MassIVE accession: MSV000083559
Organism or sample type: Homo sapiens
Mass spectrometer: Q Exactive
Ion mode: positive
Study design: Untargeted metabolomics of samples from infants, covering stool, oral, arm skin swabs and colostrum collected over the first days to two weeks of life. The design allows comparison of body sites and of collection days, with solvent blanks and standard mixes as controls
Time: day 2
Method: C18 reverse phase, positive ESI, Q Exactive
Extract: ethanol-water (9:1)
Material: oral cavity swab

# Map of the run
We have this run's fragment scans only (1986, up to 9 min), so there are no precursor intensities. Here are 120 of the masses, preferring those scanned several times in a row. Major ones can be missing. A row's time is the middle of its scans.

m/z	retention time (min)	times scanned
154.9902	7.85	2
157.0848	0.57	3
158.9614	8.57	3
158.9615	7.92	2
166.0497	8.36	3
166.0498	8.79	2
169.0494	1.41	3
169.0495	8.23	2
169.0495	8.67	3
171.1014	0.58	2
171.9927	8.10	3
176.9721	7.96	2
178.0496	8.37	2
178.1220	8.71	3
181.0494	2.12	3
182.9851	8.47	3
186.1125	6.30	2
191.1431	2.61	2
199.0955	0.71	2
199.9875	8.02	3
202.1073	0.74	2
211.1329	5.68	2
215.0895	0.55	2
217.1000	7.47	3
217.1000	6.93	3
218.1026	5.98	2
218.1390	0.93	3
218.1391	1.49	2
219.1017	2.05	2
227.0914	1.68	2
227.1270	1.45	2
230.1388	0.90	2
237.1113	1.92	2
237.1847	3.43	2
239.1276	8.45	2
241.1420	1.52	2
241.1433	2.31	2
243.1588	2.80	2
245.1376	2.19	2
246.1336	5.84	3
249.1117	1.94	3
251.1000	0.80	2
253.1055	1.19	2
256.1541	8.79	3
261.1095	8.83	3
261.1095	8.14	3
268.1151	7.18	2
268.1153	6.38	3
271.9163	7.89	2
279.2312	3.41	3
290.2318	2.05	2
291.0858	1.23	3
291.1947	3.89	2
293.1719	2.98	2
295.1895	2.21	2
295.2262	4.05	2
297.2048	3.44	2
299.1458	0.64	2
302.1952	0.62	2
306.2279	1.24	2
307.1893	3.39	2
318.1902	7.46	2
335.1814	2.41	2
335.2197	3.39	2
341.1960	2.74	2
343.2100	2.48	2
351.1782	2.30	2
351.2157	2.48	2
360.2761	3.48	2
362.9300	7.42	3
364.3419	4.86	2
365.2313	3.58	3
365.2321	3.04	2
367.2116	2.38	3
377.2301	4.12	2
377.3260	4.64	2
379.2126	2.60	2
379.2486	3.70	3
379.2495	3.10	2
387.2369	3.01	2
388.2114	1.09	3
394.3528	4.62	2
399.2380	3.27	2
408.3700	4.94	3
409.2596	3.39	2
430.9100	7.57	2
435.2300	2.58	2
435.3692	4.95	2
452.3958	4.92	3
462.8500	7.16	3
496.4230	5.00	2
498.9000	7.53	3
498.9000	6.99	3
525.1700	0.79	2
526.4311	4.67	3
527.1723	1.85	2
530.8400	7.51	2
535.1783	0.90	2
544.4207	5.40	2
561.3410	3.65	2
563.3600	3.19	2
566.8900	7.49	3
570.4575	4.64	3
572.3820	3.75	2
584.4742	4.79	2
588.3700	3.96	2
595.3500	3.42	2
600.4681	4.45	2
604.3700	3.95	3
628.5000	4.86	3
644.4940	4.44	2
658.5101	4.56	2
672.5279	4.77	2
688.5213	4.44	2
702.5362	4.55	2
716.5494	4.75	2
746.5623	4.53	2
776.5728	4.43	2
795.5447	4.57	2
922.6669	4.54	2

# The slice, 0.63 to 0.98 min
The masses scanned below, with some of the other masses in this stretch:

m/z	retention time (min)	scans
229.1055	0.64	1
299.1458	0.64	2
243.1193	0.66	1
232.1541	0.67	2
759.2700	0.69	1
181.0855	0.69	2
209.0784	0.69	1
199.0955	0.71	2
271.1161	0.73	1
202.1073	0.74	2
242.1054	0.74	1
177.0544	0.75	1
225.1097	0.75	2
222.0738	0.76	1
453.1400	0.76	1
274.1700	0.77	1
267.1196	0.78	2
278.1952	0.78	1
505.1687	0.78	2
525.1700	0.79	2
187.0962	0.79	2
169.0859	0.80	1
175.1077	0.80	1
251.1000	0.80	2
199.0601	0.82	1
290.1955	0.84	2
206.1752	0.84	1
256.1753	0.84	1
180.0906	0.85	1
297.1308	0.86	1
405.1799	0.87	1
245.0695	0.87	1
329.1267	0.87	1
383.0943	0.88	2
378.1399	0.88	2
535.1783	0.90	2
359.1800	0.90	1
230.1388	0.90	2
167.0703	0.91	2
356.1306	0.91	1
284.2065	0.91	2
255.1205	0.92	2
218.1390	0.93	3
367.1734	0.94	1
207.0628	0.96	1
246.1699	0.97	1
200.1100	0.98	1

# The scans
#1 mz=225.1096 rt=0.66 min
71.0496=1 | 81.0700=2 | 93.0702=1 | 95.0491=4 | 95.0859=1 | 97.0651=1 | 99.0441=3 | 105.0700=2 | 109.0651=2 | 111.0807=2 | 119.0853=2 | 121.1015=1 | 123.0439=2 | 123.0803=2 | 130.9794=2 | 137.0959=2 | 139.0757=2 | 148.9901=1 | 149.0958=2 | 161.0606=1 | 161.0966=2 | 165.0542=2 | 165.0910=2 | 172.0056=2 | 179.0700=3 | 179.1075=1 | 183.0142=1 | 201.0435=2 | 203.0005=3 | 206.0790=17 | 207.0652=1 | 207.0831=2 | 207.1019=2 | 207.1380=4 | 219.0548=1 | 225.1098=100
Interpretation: Likely formula C10H18O4 ([M+Na]+, ion C10H18NaO4+).

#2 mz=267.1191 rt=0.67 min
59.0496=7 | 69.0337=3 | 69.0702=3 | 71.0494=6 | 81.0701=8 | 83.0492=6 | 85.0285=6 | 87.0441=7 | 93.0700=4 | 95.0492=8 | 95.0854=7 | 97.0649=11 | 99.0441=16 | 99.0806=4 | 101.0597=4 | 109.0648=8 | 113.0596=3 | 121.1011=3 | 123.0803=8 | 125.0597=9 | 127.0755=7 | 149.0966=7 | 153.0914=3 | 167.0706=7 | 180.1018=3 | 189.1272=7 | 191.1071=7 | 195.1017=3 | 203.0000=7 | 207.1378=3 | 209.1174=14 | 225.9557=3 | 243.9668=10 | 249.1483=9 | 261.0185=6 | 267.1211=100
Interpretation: Ion formula probably C12H20NaO5+. This scan alone may not settle the call.
Annotated peaks: m/z 267.1211 C12H20NaO5+ (precursor); m/z 209.1174 C12H17O3+; m/z 195.1017 C11H15O3+; m/z 191.1071 C12H15O2+; m/z 167.0706 C9H11O3+; m/z 153.0914 C9H13O2+; m/z 149.0966 C10H13O+; m/z 127.0755 C7H11O2+; m/z 125.0597 C7H9O2+; m/z 113.0596 C6H9O2+; m/z 109.0648 C7H9O+; m/z 101.0597 C5H9O2+; m/z 99.0806 C6H11O+; m/z 99.0441 C5H7O2+; m/z 97.0649 C6H9O+; m/z 95.0854 C7H11+; m/z 95.0492 C6H7O+; m/z 93.0700 C7H9+; m/z 87.0441 C4H7O2+; m/z 85.0285 C4H5O2+; m/z 83.0492 C5H7O+; m/z 81.0701 C6H9+; m/z 71.0494 C4H7O+; m/z 69.0702 C5H9+; m/z 69.0337 C4H5O+; m/z 59.0496 C3H7O+

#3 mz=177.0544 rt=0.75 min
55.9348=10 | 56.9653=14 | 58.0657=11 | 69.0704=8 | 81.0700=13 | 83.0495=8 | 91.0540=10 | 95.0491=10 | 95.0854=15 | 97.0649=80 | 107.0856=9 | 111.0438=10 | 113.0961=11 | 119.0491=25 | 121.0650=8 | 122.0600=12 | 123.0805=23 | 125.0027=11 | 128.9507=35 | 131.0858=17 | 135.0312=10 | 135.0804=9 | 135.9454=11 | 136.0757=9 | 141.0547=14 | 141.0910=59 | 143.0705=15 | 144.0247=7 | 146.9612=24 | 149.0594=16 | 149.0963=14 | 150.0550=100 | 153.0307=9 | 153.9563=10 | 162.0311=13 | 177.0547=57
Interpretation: Reads as calcium adduct ion (CaC4H13N2O3+).

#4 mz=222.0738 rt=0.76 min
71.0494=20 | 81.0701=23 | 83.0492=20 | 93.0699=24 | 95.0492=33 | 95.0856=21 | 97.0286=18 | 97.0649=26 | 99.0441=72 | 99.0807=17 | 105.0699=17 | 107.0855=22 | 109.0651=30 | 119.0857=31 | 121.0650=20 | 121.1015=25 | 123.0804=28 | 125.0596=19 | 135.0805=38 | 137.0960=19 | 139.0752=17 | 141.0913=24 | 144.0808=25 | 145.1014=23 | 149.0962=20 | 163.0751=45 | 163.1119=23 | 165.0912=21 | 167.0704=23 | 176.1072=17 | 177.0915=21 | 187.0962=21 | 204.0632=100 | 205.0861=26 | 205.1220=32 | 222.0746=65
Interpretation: Likely formula C9H13NO4 ([M+Na]+, ion C9H13NNaO4+). This scan alone may not settle the call.
Annotated peaks: m/z 222.0746 C9H13NNaO4+ (precursor); m/z 204.0632 C9H11NNaO3+ (loss of H2O); m/z 167.0704 C9H11O3+ (loss of H2NNaO); m/z 141.0913 C8H13O2+ (loss of CNNaO2); m/z 139.0752 C8H11O2+ (loss of CH2NNaO2); m/z 125.0596 C7H9O2+ (loss of C2H4NNaO2); m/z 121.0650 C8H9O+; m/z 119.0857 C9H11+; m/z 109.0651 C7H9O+; m/z 107.0855 C8H11+; m/z 105.0699 C8H9+; m/z 99.0807 C6H11O+; m/z 99.0441 C5H7O2+; m/z 97.0649 C6H9O+; m/z 97.0286 C5H5O2+; m/z 95.0856 C7H11+; m/z 95.0492 C6H7O+; m/z 93.0699 C7H9+; m/z 83.0492 C5H7O+; m/z 81.0701 C6H9+; m/z 71.0494 C4H7O+

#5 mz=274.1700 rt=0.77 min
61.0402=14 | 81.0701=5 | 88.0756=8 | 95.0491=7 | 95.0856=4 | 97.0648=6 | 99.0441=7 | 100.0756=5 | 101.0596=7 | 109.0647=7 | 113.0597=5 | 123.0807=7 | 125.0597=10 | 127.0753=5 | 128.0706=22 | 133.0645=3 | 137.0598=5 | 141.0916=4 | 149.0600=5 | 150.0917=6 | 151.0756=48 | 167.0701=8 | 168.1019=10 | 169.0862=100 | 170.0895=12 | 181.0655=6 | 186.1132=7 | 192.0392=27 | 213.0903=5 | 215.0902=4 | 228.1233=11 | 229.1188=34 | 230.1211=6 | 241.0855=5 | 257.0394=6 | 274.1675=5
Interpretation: No annotation.

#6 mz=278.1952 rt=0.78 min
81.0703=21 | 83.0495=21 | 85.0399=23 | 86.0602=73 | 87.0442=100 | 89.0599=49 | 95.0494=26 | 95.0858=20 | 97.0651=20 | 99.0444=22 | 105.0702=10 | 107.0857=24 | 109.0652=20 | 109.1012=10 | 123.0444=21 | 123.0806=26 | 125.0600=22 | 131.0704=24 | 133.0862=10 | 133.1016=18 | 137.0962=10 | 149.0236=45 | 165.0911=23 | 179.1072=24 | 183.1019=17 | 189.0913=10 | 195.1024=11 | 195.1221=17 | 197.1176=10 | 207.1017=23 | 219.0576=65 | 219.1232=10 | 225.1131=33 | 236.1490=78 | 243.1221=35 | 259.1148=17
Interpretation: Ion formula probably C13H28NO5+. Another ion of the same compound would help confirm this.
Annotated peaks: m/z 236.1490 C10H22NO5+ (loss of C3H6); m/z 219.1232 C10H19O5+ (loss of C3H9N); m/z 197.1176 C11H17O3+; m/z 195.1221 C8H19O5+ (loss of C5H9N); m/z 183.1019 C10H15O3+; m/z 179.1072 C11H15O2+; m/z 165.0911 C10H13O2+; m/z 137.0962 C9H13O+; m/z 133.1016 C10H13+; m/z 133.0862 C6H13O3+; m/z 131.0704 C6H11O3+; m/z 125.0600 C7H9O2+; m/z 123.0444 C7H7O2+; m/z 109.1012 C8H13+; m/z 109.0652 C7H9O+; m/z 107.0857 C8H11+; m/z 105.0702 C8H9+; m/z 99.0444 C5H7O2+; m/z 97.0651 C6H9O+; m/z 95.0858 C7H11+; m/z 95.0494 C6H7O+; m/z 89.0599 C4H9O2+; m/z 87.0442 C4H7O2+; m/z 86.0602 C4H8NO+; m/z 83.0495 C5H7O+; m/z 81.0703 C6H9+

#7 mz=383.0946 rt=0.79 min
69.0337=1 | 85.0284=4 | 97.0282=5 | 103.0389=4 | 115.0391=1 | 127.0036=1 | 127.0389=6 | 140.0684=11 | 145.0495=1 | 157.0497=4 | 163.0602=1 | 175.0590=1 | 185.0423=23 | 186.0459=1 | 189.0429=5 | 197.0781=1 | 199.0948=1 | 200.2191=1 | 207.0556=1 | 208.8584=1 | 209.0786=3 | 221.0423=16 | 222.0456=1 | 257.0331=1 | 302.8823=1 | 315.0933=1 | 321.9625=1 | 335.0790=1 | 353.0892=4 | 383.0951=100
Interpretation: Tentatively COC(=O)c1cc(O)c(OC)c(OC2OC(CO)C(O)C(O)C2O)c1 or a related isomer (C15H20O10, [M+Na]+).
Annotated peaks: m/z 383.0951 C15H20NaO10+ (precursor); m/z 221.0423 C9H10NaO5+; m/z 209.0786 C9H14NaO4+; m/z 199.0948 C8H16NaO4+; m/z 197.0781 C8H14NaO4+; m/z 185.0423 C6H10NaO5+; m/z 175.0590 C7H11O5+; m/z 163.0602 C6H11O5+; m/z 157.0497 C7H9O4+; m/z 145.0495 C6H9O4+; m/z 127.0389 C6H7O3+; m/z 115.0391 C5H7O3+; m/z 103.0389 C4H7O3+; m/z 97.0282 C5H5O2+; m/z 85.0284 C4H5O2+

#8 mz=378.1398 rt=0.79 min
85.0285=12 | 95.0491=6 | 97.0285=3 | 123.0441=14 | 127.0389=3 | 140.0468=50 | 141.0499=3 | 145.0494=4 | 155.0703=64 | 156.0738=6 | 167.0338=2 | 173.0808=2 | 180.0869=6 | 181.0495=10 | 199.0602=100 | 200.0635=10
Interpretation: Elutes with scan 7, and together they fit one molecule, C15H20O10, as [M+Na]+ there and [M+NH4]+ here. Without that clue: [M+NH4]+ of C15H20O10: Glucosyringic acid, COc1cc(C(=O)O)cc(OC)c1OC1OC(CO)C(O)C(O)C1O, or an isomer much like it. Class: Tannins.
Annotated peaks: m/z 199.0602 C9H11O5+; m/z 181.0495 C9H9O4+; m/z 180.0869 C6H14NO5+; m/z 155.0703 C8H11O3+; m/z 145.0494 C6H9O4+; m/z 140.0468 C7H8O3+•; m/z 123.0441 C7H7O2+; m/z 95.0491 C6H7O+; m/z 85.0285 C4H5O2+
Structure candidates for C15H20O10 [M+NH4]+, most likely first: 40% Glucosyringic acid, COc1cc(C(=O)O)cc(OC)c1OC1OC(CO)C(O)C(O)C1O; 12% Benzoic acid + 1O, 2MeO, O-Hex, COc1cc(C(=O)OC2OC(CO)C(O)C(O)C2O)cc(OC)c1O; 48% none of these

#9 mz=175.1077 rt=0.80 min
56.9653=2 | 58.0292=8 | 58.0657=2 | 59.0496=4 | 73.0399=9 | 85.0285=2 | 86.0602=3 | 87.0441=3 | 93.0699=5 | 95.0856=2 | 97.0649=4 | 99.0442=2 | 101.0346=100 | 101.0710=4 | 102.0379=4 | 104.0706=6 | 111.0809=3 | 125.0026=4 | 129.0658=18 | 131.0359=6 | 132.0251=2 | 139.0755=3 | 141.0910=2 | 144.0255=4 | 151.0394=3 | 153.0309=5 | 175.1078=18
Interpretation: Likely formula C7H14N2O3 ([M+H]+, ion C7H15N2O3+).
Annotated peaks: m/z 175.1078 C7H15N2O3+ (precursor); m/z 129.0658 C5H9N2O2+ (loss of C2H6O); m/z 104.0706 C4H10NO2+ (loss of C3H5NO); m/z 101.0710 C4H9N2O+ (loss of C3H6O2); m/z 101.0346 C3H5N2O2+ (loss of C4H10O); m/z 73.0399 C2H5N2O+; m/z 59.0496 C3H7O+; m/z 58.0292 C2H4NO+
Structure candidates for C7H14N2O3 [M+H]+, most likely first: 34% 4,5-diethoxyimidazolidin-2-one, CCOC1NC(=O)NC1OCC; 66% none of these

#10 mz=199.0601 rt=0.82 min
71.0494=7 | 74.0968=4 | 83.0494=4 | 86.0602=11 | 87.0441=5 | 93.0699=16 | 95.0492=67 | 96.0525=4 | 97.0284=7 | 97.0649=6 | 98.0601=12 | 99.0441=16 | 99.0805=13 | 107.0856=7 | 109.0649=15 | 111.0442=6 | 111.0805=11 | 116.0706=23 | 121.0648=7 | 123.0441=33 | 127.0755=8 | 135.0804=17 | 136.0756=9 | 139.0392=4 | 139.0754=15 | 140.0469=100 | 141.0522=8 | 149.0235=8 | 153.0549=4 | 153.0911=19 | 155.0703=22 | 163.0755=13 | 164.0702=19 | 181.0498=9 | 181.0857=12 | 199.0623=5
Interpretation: Likely formula C9H10O5 ([M+H]+, ion C9H11O5+). Class: Benzene and substituted derivatives. This scan alone may not settle the call.
Annotated peaks: m/z 199.0623 C9H11O5+ (precursor); m/z 181.0498 C9H9O4+ (loss of H2O); m/z 155.0703 C8H11O3+ (loss of CO2); m/z 153.0549 C8H9O3+ (loss of CH2O2); m/z 149.0235 C8H5O3+; m/z 140.0469 C7H8O3+•; m/z 127.0755 C7H11O2+ (loss of C2O3); m/z 123.0441 C7H7O2+ (loss of C2H4O3); m/z 121.0648 C8H9O+ (loss of CH2O4); m/z 111.0805 C7H11O+ (loss of C2O4); m/z 111.0442 C6H7O2+ (loss of C3H4O3); m/z 109.0649 C7H9O+ (loss of C2H2O4); m/z 99.0805 C6H11O+ (loss of C3O4); m/z 99.0441 C5H7O2+; m/z 97.0649 C6H9O+; m/z 97.0284 C5H5O2+; m/z 95.0492 C6H7O+; m/z 93.0699 C7H9+; m/z 87.0441 C4H7O2+; m/z 71.0494 C4H7O+
Structure candidates for C9H10O5 [M+H]+, most likely first: 30% Syringic acid, COc1cc(C(=O)O)cc(OC)c1O; 14% 3-Hydroxy-4,5-dimethoxybenzoic acid, COc1cc(C(=O)O)cc(O)c1OC; 56% none of these

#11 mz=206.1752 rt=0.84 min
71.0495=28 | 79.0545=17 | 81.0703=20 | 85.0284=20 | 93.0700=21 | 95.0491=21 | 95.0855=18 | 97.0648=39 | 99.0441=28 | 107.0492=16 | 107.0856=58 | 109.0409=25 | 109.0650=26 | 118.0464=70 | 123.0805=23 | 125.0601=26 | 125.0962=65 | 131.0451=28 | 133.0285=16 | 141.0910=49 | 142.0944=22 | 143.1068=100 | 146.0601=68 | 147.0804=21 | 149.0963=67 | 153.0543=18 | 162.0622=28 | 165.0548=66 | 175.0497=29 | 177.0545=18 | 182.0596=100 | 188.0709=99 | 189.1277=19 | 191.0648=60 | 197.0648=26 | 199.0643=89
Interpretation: Likely formula C10H20O3 ([M+NH4]+, ion C10H24NO3+). Some main peaks are unassigned, so the spectrum may be mixed.

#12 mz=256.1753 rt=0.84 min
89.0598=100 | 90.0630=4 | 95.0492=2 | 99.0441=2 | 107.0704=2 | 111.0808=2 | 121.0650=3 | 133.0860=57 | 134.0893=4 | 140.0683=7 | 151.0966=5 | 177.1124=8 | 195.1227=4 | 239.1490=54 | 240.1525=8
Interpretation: Likely pentaethylene glycol, OCCOCCOCCOCCOCCO (C10H22O6, [M+NH4]+). Class: Organooxygen compounds.
Annotated peaks: m/z 239.1490 C10H23O6+ (loss of NH3); m/z 177.1124 C8H17O4+ (piece *CCOCCOCCOCCO); m/z 151.0966 C6H15O4+ (piece *OCCOCCOCCO); m/z 133.0860 C6H13O3+ (piece *CCOCCOCCO); m/z 89.0598 C4H9O2+ (piece *CCOCCO)
Structure candidates for C10H22O6 [M+NH4]+, most likely first: 89% pentaethylene glycol, OCCOCCOCCOCCOCCO; 11% none of these

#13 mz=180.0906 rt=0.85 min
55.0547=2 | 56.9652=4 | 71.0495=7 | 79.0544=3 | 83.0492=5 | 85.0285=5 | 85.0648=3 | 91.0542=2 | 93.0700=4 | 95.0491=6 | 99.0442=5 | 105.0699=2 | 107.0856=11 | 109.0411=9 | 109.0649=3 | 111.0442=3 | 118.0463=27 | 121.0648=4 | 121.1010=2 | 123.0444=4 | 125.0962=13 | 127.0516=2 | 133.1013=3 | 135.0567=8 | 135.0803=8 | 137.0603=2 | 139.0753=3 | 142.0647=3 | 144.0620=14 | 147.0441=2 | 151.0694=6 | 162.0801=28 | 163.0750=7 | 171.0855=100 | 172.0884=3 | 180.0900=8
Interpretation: Mass differences fit H2O to 162.0801. Fragments with one fitting formula: 107.0856 C8H11+.

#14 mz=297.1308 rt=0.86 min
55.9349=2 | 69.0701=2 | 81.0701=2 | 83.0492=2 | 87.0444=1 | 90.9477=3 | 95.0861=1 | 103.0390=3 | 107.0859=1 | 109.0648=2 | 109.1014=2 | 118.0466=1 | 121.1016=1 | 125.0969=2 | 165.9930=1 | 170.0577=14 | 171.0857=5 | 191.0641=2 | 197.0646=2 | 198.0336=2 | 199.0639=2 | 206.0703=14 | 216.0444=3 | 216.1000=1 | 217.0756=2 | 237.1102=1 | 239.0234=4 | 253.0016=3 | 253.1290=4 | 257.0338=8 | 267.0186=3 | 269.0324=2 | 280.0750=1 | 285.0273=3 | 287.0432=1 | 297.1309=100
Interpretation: Ion formula probably C13H22NaO6+. This spectrum alone may not be enough to confirm it.

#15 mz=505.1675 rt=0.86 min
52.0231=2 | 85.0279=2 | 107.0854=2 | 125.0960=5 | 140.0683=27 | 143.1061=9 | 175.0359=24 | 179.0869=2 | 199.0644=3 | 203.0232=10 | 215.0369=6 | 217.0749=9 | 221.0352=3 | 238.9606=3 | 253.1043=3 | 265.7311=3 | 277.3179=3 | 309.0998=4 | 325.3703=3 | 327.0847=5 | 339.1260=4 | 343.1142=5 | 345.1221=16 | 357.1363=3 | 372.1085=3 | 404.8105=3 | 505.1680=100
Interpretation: Ion formula probably C23H30NaO11+.

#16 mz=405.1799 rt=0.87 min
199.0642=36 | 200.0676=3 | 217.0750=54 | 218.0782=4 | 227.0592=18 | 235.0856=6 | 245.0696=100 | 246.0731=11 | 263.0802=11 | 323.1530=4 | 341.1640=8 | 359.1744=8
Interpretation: Formula candidates: C16H29N4O6S+ 0.15.

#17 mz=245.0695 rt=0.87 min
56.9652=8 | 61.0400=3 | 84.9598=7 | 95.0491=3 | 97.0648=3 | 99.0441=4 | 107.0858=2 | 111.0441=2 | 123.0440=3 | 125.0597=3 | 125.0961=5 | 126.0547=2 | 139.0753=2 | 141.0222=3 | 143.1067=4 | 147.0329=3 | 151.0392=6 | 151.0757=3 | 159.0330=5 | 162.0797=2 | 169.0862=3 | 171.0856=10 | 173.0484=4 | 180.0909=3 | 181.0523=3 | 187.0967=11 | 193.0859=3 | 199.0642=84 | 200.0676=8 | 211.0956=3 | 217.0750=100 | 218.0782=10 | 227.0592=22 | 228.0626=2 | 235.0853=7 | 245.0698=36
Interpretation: Reads as metal adduct ion.

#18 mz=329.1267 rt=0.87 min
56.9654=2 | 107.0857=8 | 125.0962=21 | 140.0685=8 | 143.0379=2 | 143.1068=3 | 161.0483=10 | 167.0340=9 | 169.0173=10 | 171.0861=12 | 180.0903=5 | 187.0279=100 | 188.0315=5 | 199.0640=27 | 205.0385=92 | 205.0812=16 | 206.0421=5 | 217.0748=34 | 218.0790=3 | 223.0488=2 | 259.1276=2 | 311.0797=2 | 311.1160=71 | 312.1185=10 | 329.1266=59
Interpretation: Mass differences fit H2O to 311.1160. Fragments with one fitting formula: 107.0857 C8H11+.

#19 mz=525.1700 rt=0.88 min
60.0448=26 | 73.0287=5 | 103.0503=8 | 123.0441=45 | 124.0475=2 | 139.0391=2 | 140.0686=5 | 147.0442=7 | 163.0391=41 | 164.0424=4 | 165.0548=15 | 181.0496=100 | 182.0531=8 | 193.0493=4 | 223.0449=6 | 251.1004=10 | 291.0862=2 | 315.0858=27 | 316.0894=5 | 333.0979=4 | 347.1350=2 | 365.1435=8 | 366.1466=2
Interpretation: Fragments with one fitting formula: 60.0448 C2H6NO+. Formula candidates: C23H29N2O12+ 0.11.

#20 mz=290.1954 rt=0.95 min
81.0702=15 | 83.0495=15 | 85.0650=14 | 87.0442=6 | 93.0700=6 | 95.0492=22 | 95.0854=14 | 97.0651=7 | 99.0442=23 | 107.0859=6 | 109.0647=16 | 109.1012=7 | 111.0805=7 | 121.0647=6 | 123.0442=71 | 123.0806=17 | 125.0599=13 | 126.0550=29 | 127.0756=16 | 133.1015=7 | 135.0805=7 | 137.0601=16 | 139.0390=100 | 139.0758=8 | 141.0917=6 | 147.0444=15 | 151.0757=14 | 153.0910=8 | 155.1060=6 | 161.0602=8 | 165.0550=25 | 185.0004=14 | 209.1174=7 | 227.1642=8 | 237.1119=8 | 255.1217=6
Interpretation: Ion formula probably C14H28NO5+. This scan alone may not settle the call.
Annotated peaks: m/z 227.1642 C13H23O3+ (loss of CH5NO2); m/z 209.1174 C12H17O3+; m/z 155.1060 C9H15O2+; m/z 153.0910 C9H13O2+; m/z 151.0757 C9H11O2+; m/z 147.0444 C9H7O2+; m/z 141.0917 C8H13O2+; m/z 139.0758 C8H11O2+; m/z 139.0390 C7H7O3+; m/z 137.0601 C8H9O2+; m/z 133.1015 C10H13+; m/z 127.0756 C7H11O2+; m/z 125.0599 C7H9O2+; m/z 123.0442 C7H7O2+; m/z 121.0647 C8H9O+; m/z 111.0805 C7H11O+; m/z 109.1012 C8H13+; m/z 109.0647 C7H9O+; m/z 107.0859 C8H11+; m/z 99.0442 C5H7O2+; m/z 97.0651 C6H9O+; m/z 95.0854 C7H11+; m/z 95.0492 C6H7O+; m/z 93.0700 C7H9+; m/z 87.0442 C4H7O2+; m/z 85.0650 C5H9O+; m/z 83.0495 C5H7O+; m/z 81.0702 C6H9+

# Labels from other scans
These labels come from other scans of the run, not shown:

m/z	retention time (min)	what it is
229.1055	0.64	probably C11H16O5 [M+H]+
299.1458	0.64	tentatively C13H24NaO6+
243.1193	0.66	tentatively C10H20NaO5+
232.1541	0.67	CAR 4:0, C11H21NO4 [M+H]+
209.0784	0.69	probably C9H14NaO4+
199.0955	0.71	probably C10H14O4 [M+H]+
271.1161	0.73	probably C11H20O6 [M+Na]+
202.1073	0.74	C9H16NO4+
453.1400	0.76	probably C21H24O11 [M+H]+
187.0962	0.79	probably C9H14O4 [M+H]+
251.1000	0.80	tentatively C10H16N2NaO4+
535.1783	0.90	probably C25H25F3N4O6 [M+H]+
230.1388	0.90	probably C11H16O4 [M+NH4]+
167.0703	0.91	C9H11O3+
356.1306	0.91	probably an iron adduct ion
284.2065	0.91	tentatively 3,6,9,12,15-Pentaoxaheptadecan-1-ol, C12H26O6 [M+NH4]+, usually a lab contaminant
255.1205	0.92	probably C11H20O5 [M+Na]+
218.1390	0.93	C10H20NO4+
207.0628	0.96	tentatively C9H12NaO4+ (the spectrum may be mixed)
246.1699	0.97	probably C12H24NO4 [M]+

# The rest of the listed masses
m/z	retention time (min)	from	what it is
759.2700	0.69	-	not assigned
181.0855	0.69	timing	probably [M+H-H2O]+ of the molecule that gives 199.0955 (C10H14O4)
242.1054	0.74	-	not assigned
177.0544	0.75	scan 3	probably a calcium adduct ion
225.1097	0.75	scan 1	probably C10H18O4 [M+Na]+
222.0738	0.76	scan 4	probably C9H13NO4 [M+Na]+
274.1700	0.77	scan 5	not assigned
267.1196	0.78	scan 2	tentatively C12H20NaO5+
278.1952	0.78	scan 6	tentatively C13H28NO5+
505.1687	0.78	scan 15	tentatively C23H30NaO11+
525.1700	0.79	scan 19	not assigned
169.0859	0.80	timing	probably [M+H-H2O]+ of the molecule that gives 187.0962 (C9H14O4)
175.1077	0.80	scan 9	probably C7H14N2O3 [M+H]+
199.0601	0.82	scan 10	probably C9H10O5 [M+H]+
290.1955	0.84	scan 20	tentatively C14H28NO5+
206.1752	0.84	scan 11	probably C10H20O3 [M+NH4]+ (the spectrum may be mixed)
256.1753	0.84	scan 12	likely pentaethylene glycol, C10H22O6 [M+NH4]+, usually a lab contaminant
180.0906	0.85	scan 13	not assigned
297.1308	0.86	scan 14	tentatively C13H22NaO6+
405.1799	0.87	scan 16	not assigned
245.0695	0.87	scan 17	probably a metal adduct ion
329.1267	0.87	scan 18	not assigned
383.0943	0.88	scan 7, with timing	tentatively COC(=O)c1cc(O)c(OC)c(OC2OC(CO)C(O)C(O)C2O)c1 or an isomer, C15H20O10 [M+Na]+, though it may just be [M+Na]+ of the molecule that gives 378.1399 (Glucosyringic acid or an isomer)
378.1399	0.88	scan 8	Glucosyringic acid or an isomer, C15H20O10 [M+NH4]+
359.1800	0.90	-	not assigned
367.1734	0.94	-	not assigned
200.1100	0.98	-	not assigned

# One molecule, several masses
- At 0.71 min, 2 masses probably come from one molecule, C10H14O4: 199.0955 [M+H]+ and 181.0855 [M+H-H2O]+.
- At 0.79 min, 2 masses probably come from one molecule, C9H14O4: 187.0962 [M+H]+ and 169.0859 [M+H-H2O]+.